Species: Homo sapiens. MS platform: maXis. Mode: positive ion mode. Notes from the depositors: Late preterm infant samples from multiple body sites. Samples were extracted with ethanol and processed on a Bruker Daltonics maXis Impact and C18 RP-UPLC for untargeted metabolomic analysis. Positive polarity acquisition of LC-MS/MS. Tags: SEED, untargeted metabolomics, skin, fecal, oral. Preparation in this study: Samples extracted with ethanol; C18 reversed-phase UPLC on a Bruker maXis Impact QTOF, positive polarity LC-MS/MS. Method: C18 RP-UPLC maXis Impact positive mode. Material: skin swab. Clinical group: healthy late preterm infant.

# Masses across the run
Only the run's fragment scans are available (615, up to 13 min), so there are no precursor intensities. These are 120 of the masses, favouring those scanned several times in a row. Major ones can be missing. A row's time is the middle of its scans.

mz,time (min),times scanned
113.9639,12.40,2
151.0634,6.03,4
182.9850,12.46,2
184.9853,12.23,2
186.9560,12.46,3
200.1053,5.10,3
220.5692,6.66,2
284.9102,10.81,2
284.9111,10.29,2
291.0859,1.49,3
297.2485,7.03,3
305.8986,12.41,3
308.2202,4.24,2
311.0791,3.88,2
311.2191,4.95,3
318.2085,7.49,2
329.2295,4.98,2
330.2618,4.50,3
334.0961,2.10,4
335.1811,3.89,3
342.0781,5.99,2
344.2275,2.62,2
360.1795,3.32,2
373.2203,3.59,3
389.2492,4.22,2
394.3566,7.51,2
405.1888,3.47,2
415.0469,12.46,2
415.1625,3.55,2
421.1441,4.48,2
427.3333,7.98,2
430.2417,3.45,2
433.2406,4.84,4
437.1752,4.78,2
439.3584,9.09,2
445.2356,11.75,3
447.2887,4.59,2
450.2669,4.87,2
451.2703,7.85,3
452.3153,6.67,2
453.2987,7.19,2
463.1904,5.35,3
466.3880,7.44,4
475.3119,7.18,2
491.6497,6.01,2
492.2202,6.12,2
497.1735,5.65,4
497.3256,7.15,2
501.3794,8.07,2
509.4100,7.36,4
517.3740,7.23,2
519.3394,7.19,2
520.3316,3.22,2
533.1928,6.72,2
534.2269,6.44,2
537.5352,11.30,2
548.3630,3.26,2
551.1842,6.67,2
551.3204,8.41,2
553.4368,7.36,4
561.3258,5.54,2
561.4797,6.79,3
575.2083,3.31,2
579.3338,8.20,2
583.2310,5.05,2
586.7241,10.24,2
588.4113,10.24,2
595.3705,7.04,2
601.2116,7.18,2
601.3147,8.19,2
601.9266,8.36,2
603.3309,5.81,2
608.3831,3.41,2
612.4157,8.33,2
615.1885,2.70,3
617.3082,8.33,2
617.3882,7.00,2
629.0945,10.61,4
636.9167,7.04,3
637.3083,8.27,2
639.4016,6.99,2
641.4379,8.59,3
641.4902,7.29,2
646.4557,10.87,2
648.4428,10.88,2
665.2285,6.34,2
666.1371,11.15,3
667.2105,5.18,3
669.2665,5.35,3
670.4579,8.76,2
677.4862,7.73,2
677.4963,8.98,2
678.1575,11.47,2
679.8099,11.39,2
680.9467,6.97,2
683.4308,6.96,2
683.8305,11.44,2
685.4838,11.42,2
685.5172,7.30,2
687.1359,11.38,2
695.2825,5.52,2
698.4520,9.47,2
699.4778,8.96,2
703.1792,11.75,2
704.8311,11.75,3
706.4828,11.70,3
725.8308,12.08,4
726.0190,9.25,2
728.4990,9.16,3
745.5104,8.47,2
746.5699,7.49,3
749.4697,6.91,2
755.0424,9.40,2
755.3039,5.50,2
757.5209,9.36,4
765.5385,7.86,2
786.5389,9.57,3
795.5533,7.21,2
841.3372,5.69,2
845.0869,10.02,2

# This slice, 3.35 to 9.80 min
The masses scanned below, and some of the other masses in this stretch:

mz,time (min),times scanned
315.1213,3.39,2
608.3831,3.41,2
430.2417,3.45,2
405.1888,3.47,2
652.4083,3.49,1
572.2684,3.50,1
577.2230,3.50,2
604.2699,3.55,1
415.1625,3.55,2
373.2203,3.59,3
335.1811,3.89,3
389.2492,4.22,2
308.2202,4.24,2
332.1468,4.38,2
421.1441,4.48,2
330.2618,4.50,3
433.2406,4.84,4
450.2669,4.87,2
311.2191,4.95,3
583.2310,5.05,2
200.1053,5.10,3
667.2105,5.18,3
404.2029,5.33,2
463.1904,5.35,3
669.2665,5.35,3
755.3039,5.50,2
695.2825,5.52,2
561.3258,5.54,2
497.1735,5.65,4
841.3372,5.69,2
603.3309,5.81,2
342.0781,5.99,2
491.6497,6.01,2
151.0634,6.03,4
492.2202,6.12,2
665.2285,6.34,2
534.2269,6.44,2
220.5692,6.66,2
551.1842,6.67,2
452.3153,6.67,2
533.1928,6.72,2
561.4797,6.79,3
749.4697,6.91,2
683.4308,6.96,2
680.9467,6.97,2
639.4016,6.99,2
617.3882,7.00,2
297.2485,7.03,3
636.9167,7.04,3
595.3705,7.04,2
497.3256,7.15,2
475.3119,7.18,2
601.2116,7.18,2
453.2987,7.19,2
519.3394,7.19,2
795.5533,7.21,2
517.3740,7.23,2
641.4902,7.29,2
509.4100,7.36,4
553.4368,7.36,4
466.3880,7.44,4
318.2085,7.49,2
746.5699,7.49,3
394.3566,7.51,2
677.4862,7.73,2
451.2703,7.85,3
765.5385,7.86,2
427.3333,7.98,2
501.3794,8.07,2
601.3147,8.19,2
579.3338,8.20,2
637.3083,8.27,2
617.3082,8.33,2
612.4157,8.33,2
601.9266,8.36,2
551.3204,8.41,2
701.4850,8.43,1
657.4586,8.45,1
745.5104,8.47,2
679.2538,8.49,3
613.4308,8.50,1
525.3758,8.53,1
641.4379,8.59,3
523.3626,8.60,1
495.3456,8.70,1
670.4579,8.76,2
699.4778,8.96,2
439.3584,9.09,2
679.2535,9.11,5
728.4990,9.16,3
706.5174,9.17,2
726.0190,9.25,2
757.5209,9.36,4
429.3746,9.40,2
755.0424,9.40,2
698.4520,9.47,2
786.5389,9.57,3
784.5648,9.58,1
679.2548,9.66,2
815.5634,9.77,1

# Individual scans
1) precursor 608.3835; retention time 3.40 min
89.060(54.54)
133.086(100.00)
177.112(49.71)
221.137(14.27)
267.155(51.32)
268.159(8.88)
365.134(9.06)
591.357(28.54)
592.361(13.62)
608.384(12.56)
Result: [M+NH4]+ of C26H54O14, probably HO-PEG13-OH, OCCOCCOCCOCCOCCOCCOCCOCCOCCOCCOCCOCCOCCO. Confidence 0.71. Likely class: Organooxygen compounds.
Peak assignments: 89.060 = C4H9O2+ (*CCOCCO) | 133.086 = C6H13O3+ (*CCOCCOCCO) | 177.112 = C8H17O4+ (*CCOCCOCCOCCO) | 221.137 = C10H21O5+ (*CCOCCOCCOCCOCCO) | 591.357 = C26H55O14+ | 608.384 = C26H58NO14+ precursor
Ranked candidates for C26H54O14 [M+NH4]+: HO-PEG13-OH, OCCOCCOCCOCCOCCOCCOCCOCCOCCOCCOCCOCCOCCO, p=0.71 | not listed, p=0.29

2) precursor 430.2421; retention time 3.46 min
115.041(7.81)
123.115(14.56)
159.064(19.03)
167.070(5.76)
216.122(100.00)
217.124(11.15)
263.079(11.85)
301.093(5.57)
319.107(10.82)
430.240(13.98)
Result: [M+H]+ of C21H35NO8, probably COC(=O)CCC(=O)OCCN1C(C)(C)CC(OC(=O)CCC(=O)OC)CC1(C)C. Confidence 0.76. Likely class: Carboxylic acids and derivatives.
Peak assignments: 123.115 = C9H15+ | 159.064 = C7H11O4+ (*CCOC(=O)CCC(=O)OC) | 167.070 = C9H11O3+ | 216.122 = C10H18NO4+ | 301.093 = C13H17O8+ | 430.240 = C21H36NO8+ precursor
Ranked candidates for C21H35NO8 [M+H]+: COC(=O)CCC(=O)OCCN1C(C)(C)CC(OC(=O)CCC(=O)OC)CC1(C)C, p=0.76 | not listed, p=0.24

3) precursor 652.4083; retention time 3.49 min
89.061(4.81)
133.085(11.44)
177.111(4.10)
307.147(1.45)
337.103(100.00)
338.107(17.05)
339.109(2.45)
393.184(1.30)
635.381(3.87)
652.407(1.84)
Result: Tentative composition C28H62NO15+.

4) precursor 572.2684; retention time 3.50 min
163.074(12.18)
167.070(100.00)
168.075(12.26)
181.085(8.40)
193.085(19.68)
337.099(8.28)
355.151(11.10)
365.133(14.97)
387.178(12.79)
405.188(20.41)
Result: [M+NH4]+ of C27H38O12; a weak lead is Ssioriside, COc1cc(CC(CO)C(COC2OCC(O)C(O)C2O)Cc2cc(OC)c(O)c(OC)c2)cc(OC)c1O or something close to it. Confidence 0.52. Likely class: Lignan glycosides.
Peak assignments: 163.074 = C10H11O2+ | 167.070 = C9H11O3+ | 181.085 = C10H13O3+ | 193.085 = C11H13O3+ | 405.188 = C22H29O7+
Ranked candidates for C27H38O12 [M+NH4]+: Ssioriside, COc1cc(CC(CO)C(COC2OCC(O)C(O)C2O)Cc2cc(OC)c(O)c(OC)c2)cc(OC)c1O, p=0.37 | not listed, p=0.63

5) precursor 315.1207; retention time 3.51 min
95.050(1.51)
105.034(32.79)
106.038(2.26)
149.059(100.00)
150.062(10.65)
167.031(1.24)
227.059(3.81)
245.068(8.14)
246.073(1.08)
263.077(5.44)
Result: [M+H]+ of C18H18O5; best candidate, uncertain: Diethylene glycol dibenzoate, O=C(OCCOCCOC(=O)c1ccccc1)c1ccccc1. A better scan would help confirm this. Confidence 0.67.
Peak assignments: 105.034 = C7H5O+ | 149.059 = C9H9O2+
Ranked candidates for C18H18O5 [M+H]+: Diethylene glycol dibenzoate, O=C(OCCOCCOC(=O)c1ccccc1)c1ccccc1, p=0.67 | not listed, p=0.33

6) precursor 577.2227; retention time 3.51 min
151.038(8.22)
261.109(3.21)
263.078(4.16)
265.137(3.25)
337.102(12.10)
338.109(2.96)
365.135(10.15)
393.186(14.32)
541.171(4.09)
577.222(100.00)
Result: Comes out with scan 4, and the two masses fit one molecule, C27H38O12, as [M+NH4]+ there and [M+Na]+ here. [M+Na]+ of C27H38O12; a weak lead is Ssioriside, COc1cc(CC(CO)C(COC2OCC(O)C(O)C2O)Cc2cc(OC)c(O)c(OC)c2)cc(OC)c1O or something close to it. Confidence 0.51. Likely class: Lignan glycosides. Another ion of the same compound would help confirm this.
Peak assignments: 151.038 = C8H7O3+ | 263.078 = C10H15O8+ | 265.137 = C13H22NaO4+ | 337.102 = C18H18NaO5+ | 365.135 = C20H22NaO5+ | 577.222 = C27H38NaO12+ precursor

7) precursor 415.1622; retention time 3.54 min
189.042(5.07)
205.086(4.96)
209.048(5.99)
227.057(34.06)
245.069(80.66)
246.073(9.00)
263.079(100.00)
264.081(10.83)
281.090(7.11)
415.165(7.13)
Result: Tentative composition C19H27O10+. Possibly formed in the source.

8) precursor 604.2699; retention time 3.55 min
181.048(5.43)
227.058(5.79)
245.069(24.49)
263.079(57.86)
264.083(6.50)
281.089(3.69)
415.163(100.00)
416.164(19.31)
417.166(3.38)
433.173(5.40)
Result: Tentative composition C30H39N5NaO7+. Another ion of the same compound would help confirm this. Confidence 0.74.

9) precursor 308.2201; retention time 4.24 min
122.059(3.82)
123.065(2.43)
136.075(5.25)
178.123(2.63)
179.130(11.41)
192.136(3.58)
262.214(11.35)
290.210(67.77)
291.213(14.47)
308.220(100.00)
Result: Ion C18H30NO3+, likely [M+H]+ of C18H29NO3; structure open. Confidence 1.00. Likely class: Pyridines and derivatives.
Peak assignments: 122.059 = C7H8NO+ | 136.075 = C8H10NO+ | 192.136 = C12H18NO+ | 262.214 = C17H28NO+ | 290.210 = C18H28NO2+ | 308.220 = C18H30NO3+ precursor
Ranked candidates for C18H29NO3 [M+H]+: 1-hydroxy-12-(5-hydroxy-6-methylpyridin-2-yl)dodecan-6-one, Cc1nc(CCCCCCC(=O)CCCCCO)ccc1O, p=0.07 | CCCCCc1nc(CCCCCCCC(=O)O)ccc1O (in silico), p=0.06 | not listed, p=0.87

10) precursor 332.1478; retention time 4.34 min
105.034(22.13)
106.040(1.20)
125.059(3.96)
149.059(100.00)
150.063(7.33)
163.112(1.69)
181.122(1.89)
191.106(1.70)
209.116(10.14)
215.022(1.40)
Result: [M+NH4]+ of C18H18O5: Diethylene glycol dibenzoate, O=C(OCCOCCOC(=O)c1ccccc1)c1ccccc1. Confidence 0.96. Likely class: Benzene and substituted derivatives.
Peak assignments: 105.034 = C7H5O+ benzoyl | 149.059 = C9H9O2+ (*CCOC(=O)c1ccccc1) | 209.116 = C12H17O3+
Ranked candidates for C18H18O5 [M+NH4]+: Diethylene glycol dibenzoate, O=C(OCCOCCOC(=O)c1ccccc1)c1ccccc1, p=0.96 | not listed, p=0.04

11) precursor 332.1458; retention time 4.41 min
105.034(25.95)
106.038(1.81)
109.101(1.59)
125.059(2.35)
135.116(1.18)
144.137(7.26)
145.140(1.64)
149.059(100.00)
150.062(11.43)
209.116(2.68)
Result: [M+NH4]+ of C18H18O5: Diethylene glycol dibenzoate, O=C(OCCOCCOC(=O)c1ccccc1)c1ccccc1. Confidence 0.97.
Peak assignments: 105.034 = C7H5O+ benzoyl | 149.059 = C9H9O2+ (*CCOC(=O)c1ccccc1)
Ranked candidates for C18H18O5 [M+NH4]+: Diethylene glycol dibenzoate, O=C(OCCOCCOC(=O)c1ccccc1)c1ccccc1, p=0.97 | not listed, p=0.03

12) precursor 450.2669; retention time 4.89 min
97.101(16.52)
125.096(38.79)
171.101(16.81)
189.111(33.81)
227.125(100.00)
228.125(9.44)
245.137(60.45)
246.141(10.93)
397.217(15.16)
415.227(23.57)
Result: Tentative composition C21H40NO9+.
Peak assignments: 97.101 = C7H13+ | 125.096 = C8H13O+ | 171.101 = C9H15O3+ | 189.111 = C9H17O4+ | 227.125 = C12H19O4+ | 228.125 = C11H18NO4+ | 245.137 = C12H21O5+ | 397.217 = C21H33O7+

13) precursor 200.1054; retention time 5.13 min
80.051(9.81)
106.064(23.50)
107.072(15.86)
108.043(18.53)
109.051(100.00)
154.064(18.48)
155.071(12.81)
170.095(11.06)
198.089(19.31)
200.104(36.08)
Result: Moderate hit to p-(p-Toluidino)phenol, Cc1ccc(Nc2ccc(O)cc2)cc1; C13H13NO as [M+H]+. The formula is firmer than the structure.
Peak assignments: 80.051 = C5H6N+ | 106.064 = C7H8N+ | 108.043 = C6H6NO+

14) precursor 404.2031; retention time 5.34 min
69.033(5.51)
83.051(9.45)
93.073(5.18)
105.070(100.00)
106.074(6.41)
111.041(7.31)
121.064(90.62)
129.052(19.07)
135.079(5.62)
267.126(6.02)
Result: Ion C22H30NO6+, likely [M+NH4]+ of C22H26O6; structure open. Confidence 0.97.
Peak assignments: 69.033 = C4H5O+ | 105.070 = C8H9+ | 121.064 = C8H9O+ | 135.079 = C9H11O+
Ranked candidates for C22H26O6 [M+NH4]+: Cc1ccc(C2OC3COC(c4ccc(C)cc4)OC3C(C(O)CO)O2)cc1, p=0.47 | Cc1ccc(C2OCC(C(O)C(O)C3COC(c4ccc(C)cc4)O3)O2)cc1, p=0.09 | Cc1ccccc1C1OC2COC(c3ccccc3C)OC2C(C(O)CO)O1, p=0.04 | Cc1ccc(C2OCC(C3OC(c4ccc(C)cc4)OC3C(O)CO)O2)cc1, p=0.03 | not listed, p=0.37

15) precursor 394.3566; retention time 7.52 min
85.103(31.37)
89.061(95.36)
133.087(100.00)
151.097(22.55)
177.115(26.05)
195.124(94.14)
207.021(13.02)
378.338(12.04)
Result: Ion C21H48NO5+, likely [M+NH4]+ of C21H44O5; structure open. Confidence 0.96.
Peak assignments: 151.097 = C6H15O4+ | 195.124 = C8H19O5+
Ranked candidates for C21H44O5 [M+NH4]+: 2-[2-[2-(2-tridecoxyethoxy)ethoxy]ethoxy]ethanol, CCCCCCCCCCCCCOCCOCCOCCOCCO, p=0.13 | 2-[2-[2-(2-tridecan-7-yloxyethoxy)ethoxy]ethoxy]ethanol, CCCCCCC(CCCCCC)OCCOCCOCCOCCO, p=0.06 | CCCCCCCCCCCC(C)OCCOCCOCCOCCO (in silico), p=0.04 | not listed, p=0.77

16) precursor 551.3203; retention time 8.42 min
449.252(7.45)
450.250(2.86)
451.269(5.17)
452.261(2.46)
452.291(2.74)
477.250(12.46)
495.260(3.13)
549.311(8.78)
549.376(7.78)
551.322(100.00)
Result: Tentative composition C28H48NaO9+. Another ion of the same compound would help confirm this. Confidence 0.73.
Peak assignments: 477.250 = C24H38NaO8+ | 495.260 = C24H40NaO9+ | 551.322 = C28H48NaO9+ precursor

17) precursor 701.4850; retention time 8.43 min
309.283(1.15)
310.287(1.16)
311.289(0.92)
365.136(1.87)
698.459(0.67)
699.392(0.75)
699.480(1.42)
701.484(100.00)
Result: Tentative composition C36H70NaO11+. A better scan would help confirm this.

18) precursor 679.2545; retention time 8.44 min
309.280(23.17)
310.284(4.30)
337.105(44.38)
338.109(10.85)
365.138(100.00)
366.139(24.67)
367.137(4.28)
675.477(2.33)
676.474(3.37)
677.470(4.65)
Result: Candidate ion formulas, none certain: C40H39O10+, score 0.12.

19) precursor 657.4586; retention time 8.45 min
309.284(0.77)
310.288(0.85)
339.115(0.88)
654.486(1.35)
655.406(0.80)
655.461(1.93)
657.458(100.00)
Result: Tentative composition C34H66NaO10+. A better scan would help confirm this.

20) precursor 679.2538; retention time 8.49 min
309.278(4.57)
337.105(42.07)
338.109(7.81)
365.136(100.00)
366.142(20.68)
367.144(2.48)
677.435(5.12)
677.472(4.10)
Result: Candidate ion formulas, none certain: C40H39O10+, score 0.14.

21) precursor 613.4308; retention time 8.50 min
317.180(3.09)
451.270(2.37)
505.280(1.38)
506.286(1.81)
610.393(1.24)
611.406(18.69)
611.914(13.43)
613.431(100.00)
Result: Tentative composition C32H62NaO9+. Another ion of the same compound would help confirm this.

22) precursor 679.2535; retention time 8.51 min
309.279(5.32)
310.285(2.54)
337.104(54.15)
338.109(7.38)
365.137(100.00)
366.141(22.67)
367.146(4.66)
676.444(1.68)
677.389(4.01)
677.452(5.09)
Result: Candidate ion formulas, none certain: C40H39O10+, score 0.16.

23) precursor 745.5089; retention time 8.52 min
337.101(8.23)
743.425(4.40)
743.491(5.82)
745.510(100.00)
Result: The ion is C38H74NaO12+. Another ion of the same compound would help confirm this.

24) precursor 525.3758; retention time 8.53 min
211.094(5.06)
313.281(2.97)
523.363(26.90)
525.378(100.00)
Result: Tentative composition C28H54NaO7+. A better scan would help confirm this.

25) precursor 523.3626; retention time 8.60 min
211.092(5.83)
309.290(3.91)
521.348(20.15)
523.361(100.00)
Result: Tentative composition C28H52NaO7+. A better scan would help confirm this.

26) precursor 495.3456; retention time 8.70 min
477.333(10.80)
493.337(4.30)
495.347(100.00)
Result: Tentative composition C30H48NaO4+. A better scan would help confirm this. Confidence 0.82.
Peak assignments: 477.333 = C30H46NaO3+ | 495.347 = C30H48NaO4+ precursor

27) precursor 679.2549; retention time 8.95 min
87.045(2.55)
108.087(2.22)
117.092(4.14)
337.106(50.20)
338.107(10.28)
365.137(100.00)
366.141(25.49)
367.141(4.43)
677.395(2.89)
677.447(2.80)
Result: Candidate ion formulas, none certain: C40H39O10+, score 0.35; C33H43O15+, score 0.08.

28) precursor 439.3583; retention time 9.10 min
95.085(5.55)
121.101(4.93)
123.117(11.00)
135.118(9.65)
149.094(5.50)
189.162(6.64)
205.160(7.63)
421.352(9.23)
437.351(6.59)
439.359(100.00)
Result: The ion is C30H47O2+. Confidence 0.97.
Peak assignments: 95.085 = C7H11+ | 121.101 = C9H13+ | 123.117 = C9H15+ | 135.118 = C10H15+ | 189.162 = C14H21+ | 205.160 = C14H21O+ | 439.359 = C30H47O2+ precursor

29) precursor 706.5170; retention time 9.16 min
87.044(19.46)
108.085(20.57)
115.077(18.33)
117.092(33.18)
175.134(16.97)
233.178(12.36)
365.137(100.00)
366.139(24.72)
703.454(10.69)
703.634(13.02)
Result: Tentative composition C41H73NO6P+. Another ion of the same compound would help confirm this.

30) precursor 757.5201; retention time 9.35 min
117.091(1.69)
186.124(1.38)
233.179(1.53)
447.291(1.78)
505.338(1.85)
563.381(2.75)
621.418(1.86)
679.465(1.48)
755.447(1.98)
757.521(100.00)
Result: Tentative composition C42H75N2NaO6P+. Another ion of the same compound would help confirm this.

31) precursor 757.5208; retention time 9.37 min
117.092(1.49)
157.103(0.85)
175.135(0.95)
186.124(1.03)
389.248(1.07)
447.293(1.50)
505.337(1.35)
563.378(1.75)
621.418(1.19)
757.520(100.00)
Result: Tentative composition C42H75N2NaO6P+. Another ion of the same compound would help confirm this. Confidence 0.82.
Peak assignments: 117.092 = C6H13O2+ | 186.124 = C11H17NNa+ | 757.520 = C42H75N2NaO6P+ precursor

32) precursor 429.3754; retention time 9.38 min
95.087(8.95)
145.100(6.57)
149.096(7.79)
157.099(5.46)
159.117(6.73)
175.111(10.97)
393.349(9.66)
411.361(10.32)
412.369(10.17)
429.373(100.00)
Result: [M+H]+ of C29H48O2; best candidate, uncertain: CCC(CCC(C)C1CCC2C3C(=O)C=C4CC(O)CCC4(C)C3CCC12C)C(C)C. Confidence 0.56. Likely class: Steroids and steroid derivatives.
Peak assignments: 95.087 = C7H11+ | 145.100 = C11H13+ | 149.096 = C10H13O+ | 157.099 = C12H13+ | 159.117 = C12H15+ | 175.111 = C12H15O+ | 393.349 = C29H45+ | 411.361 = C29H47O+ | 429.373 = C29H49O2+ precursor
Ranked candidates for C29H48O2 [M+H]+: CCC(CCC(C)C1CCC2C3C(=O)C=C4CC(O)CCC4(C)C3CCC12C)C(C)C, p=0.56 | CCC(CCC(C)C1CCC2C3C(C=O)=C4CC(O)CCC4(C)C3CCC12C)C(C)C, p=0.11 | 6alpha-hydroxystigmast-4-en-3-one, CCC(CCC(C)C1CCC2C3CC(O)C4=CC(=O)CCC4(C)C3CCC12C)C(C)C, p=0.08 | not listed, p=0.25

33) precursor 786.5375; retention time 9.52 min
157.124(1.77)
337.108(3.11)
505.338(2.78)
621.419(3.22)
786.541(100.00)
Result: A weak lead: PC O-36:6, C44H78NO7P, [M+Na]+. Another ion of the same compound would help confirm this. Confidence 0.68.

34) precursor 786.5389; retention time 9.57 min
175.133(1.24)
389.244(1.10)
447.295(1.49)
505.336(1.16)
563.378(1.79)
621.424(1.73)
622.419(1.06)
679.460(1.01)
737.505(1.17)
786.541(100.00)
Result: Tentative composition C44H78NNaO7P+. Another ion of the same compound would help confirm this. Confidence 0.77.
Peak assignments: 175.133 = C9H19O3+ | 786.541 = C44H78NNaO7P+ precursor

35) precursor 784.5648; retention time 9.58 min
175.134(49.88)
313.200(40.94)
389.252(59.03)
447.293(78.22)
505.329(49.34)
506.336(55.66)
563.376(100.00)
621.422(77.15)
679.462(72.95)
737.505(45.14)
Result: Tentative composition C44H83NO6PS+. A better scan would help confirm this. Confidence 0.61.
Peak assignments: 175.134 = C9H19O3+ | 389.252 = C24H37O2S+ | 447.293 = C27H43O3S+

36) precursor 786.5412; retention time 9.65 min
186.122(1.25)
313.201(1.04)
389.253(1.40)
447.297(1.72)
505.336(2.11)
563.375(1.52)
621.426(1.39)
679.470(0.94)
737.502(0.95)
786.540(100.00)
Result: Tentative composition C44H78NNaO7P+. Another ion of the same compound would help confirm this. Confidence 0.80.

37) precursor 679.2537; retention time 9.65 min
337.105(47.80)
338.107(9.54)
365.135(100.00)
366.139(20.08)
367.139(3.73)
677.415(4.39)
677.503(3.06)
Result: Candidate ion formulas, none certain: C40H39O10+, score 0.12.

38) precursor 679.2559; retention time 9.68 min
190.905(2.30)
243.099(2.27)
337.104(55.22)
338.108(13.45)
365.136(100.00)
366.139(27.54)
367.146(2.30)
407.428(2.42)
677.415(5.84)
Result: Candidate ion formulas, none certain: C33H43O15+, score 0.20; C40H39O10+, score 0.10.

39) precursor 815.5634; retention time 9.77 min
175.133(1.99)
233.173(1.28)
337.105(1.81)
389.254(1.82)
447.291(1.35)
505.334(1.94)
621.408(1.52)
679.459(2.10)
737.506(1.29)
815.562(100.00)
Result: Tentative composition C46H81NaO8P+. Another ion of the same compound would help confirm this.

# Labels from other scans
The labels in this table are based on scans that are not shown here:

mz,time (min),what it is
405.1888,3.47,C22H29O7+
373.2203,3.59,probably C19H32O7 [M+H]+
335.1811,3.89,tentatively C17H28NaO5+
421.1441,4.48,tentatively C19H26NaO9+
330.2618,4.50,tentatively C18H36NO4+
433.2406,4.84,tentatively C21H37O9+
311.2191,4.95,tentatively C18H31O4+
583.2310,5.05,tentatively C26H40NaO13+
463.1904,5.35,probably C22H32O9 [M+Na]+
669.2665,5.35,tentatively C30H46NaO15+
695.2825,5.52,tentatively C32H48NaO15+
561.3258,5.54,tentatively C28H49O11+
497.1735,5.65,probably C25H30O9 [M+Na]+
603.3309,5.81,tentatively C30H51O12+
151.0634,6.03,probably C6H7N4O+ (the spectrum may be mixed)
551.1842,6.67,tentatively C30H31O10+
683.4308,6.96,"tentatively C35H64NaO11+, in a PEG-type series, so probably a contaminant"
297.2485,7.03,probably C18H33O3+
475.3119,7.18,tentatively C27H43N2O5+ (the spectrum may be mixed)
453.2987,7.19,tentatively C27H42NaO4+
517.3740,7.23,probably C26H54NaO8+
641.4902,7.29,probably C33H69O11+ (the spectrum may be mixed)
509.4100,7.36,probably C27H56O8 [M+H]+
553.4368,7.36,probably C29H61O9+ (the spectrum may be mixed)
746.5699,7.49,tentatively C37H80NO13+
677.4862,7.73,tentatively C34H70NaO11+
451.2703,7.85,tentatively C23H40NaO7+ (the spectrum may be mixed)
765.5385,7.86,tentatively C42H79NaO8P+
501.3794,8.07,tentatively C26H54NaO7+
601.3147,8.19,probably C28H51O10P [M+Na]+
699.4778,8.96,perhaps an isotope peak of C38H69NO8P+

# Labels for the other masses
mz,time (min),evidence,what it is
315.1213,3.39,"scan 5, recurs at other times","tentatively Diethylene glycol dibenzoate, C18H18O5 [M+H]+, usually a lab contaminant (perhaps background, or a peak's tail)"
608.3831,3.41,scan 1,"likely HO-PEG13-OH, C26H54O14 [M+NH4]+, usually a lab contaminant"
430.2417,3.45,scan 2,"likely COC(=O)CCC(=O)OCCN1C(C)(C)CC(OC(=O)CCC(=O)OC)CC1(C)C, C21H35NO8 [M+H]+, usually a lab contaminant"
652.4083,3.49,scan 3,tentatively C28H62NO15+
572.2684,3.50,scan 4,"tentatively Ssioriside or an isomer, C27H38O12 [M+NH4]+"
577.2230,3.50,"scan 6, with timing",probably [M+Na]+ of the molecule that gives 572.2684 (tentatively Ssioriside or an isomer)
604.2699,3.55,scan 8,tentatively C30H39N5NaO7+
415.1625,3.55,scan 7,tentatively C19H27O10+
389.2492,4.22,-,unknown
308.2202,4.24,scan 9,probably C18H29NO3 [M+H]+
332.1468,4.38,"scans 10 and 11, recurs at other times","Diethylene glycol dibenzoate, C18H18O5 [M+NH4]+, usually a lab contaminant (perhaps background, or a peak's tail)"
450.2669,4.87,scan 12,tentatively C21H40NO9+
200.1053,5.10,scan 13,"tentatively p-(p-Toluidino)phenol or an isomer, C13H13NO [M+H]+"
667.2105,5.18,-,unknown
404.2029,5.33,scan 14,probably C22H26O6 [M+NH4]+
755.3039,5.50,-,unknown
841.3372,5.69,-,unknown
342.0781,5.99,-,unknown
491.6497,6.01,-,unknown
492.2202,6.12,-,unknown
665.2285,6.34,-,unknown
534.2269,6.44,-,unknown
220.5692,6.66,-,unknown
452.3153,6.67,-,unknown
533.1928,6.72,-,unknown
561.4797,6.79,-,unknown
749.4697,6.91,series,"probably an ethoxylated polymer, in a series 44.026 Da apart in neutral mass"
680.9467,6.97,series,"probably an ethoxylated polymer, in a series 44.026 Da apart in neutral mass"
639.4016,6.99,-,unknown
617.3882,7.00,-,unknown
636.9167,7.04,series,"probably an ethoxylated polymer, in a series 44.026 Da apart in neutral mass"
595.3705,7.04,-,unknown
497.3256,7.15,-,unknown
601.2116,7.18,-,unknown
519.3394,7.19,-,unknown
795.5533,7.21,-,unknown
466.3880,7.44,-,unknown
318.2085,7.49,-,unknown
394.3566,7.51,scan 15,probably C21H44O5 [M+NH4]+
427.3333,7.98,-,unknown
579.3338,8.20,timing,probably [M+H]+ of the molecule that gives 601.3147 (C28H51O10P)
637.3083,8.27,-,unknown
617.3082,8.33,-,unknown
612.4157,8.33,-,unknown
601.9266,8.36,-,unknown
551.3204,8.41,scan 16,tentatively C28H48NaO9+
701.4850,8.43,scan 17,tentatively C36H70NaO11+
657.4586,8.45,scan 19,tentatively C34H66NaO10+
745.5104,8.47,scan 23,probably C38H74NaO12+
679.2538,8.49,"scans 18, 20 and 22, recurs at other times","unknown (perhaps background, or a peak's tail)"
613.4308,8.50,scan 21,tentatively C32H62NaO9+
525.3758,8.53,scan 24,tentatively C28H54NaO7+
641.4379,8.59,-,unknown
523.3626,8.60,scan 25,tentatively C28H52NaO7+
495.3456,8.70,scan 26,tentatively C30H48NaO4+
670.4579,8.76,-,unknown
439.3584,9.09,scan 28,C30H47O2+
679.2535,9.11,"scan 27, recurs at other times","unknown (perhaps background, or a peak's tail)"
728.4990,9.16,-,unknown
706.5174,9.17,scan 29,tentatively C41H73NO6P+
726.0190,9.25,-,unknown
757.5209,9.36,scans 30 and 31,tentatively C42H75N2NaO6P+
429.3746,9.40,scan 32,"tentatively CCC(CCC(C)C1CCC2C3C(=O)C=C4CC(O)CCC4(C)C3CCC12C)C(C)C, C29H48O2 [M+H]+"
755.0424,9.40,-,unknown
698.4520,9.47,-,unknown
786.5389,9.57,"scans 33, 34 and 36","tentatively PC O-36:6, C44H78NO7P [M+Na]+"
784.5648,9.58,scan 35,tentatively C44H83NO6PS+
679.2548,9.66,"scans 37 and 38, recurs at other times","unknown (perhaps background, or a peak's tail)"
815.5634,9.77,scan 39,tentatively C46H81NaO8P+

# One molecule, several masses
- At 3.50 min, 2 masses probably come from one molecule, tentatively Ssioriside or an isomer (C27H38O12): 572.2684 [M+NH4]+ and 577.2230 [M+Na]+.
- At 8.19 min, 2 masses probably come from one molecule, C28H51O10P: 601.3147 [M+Na]+ and 579.3338 [M+H]+.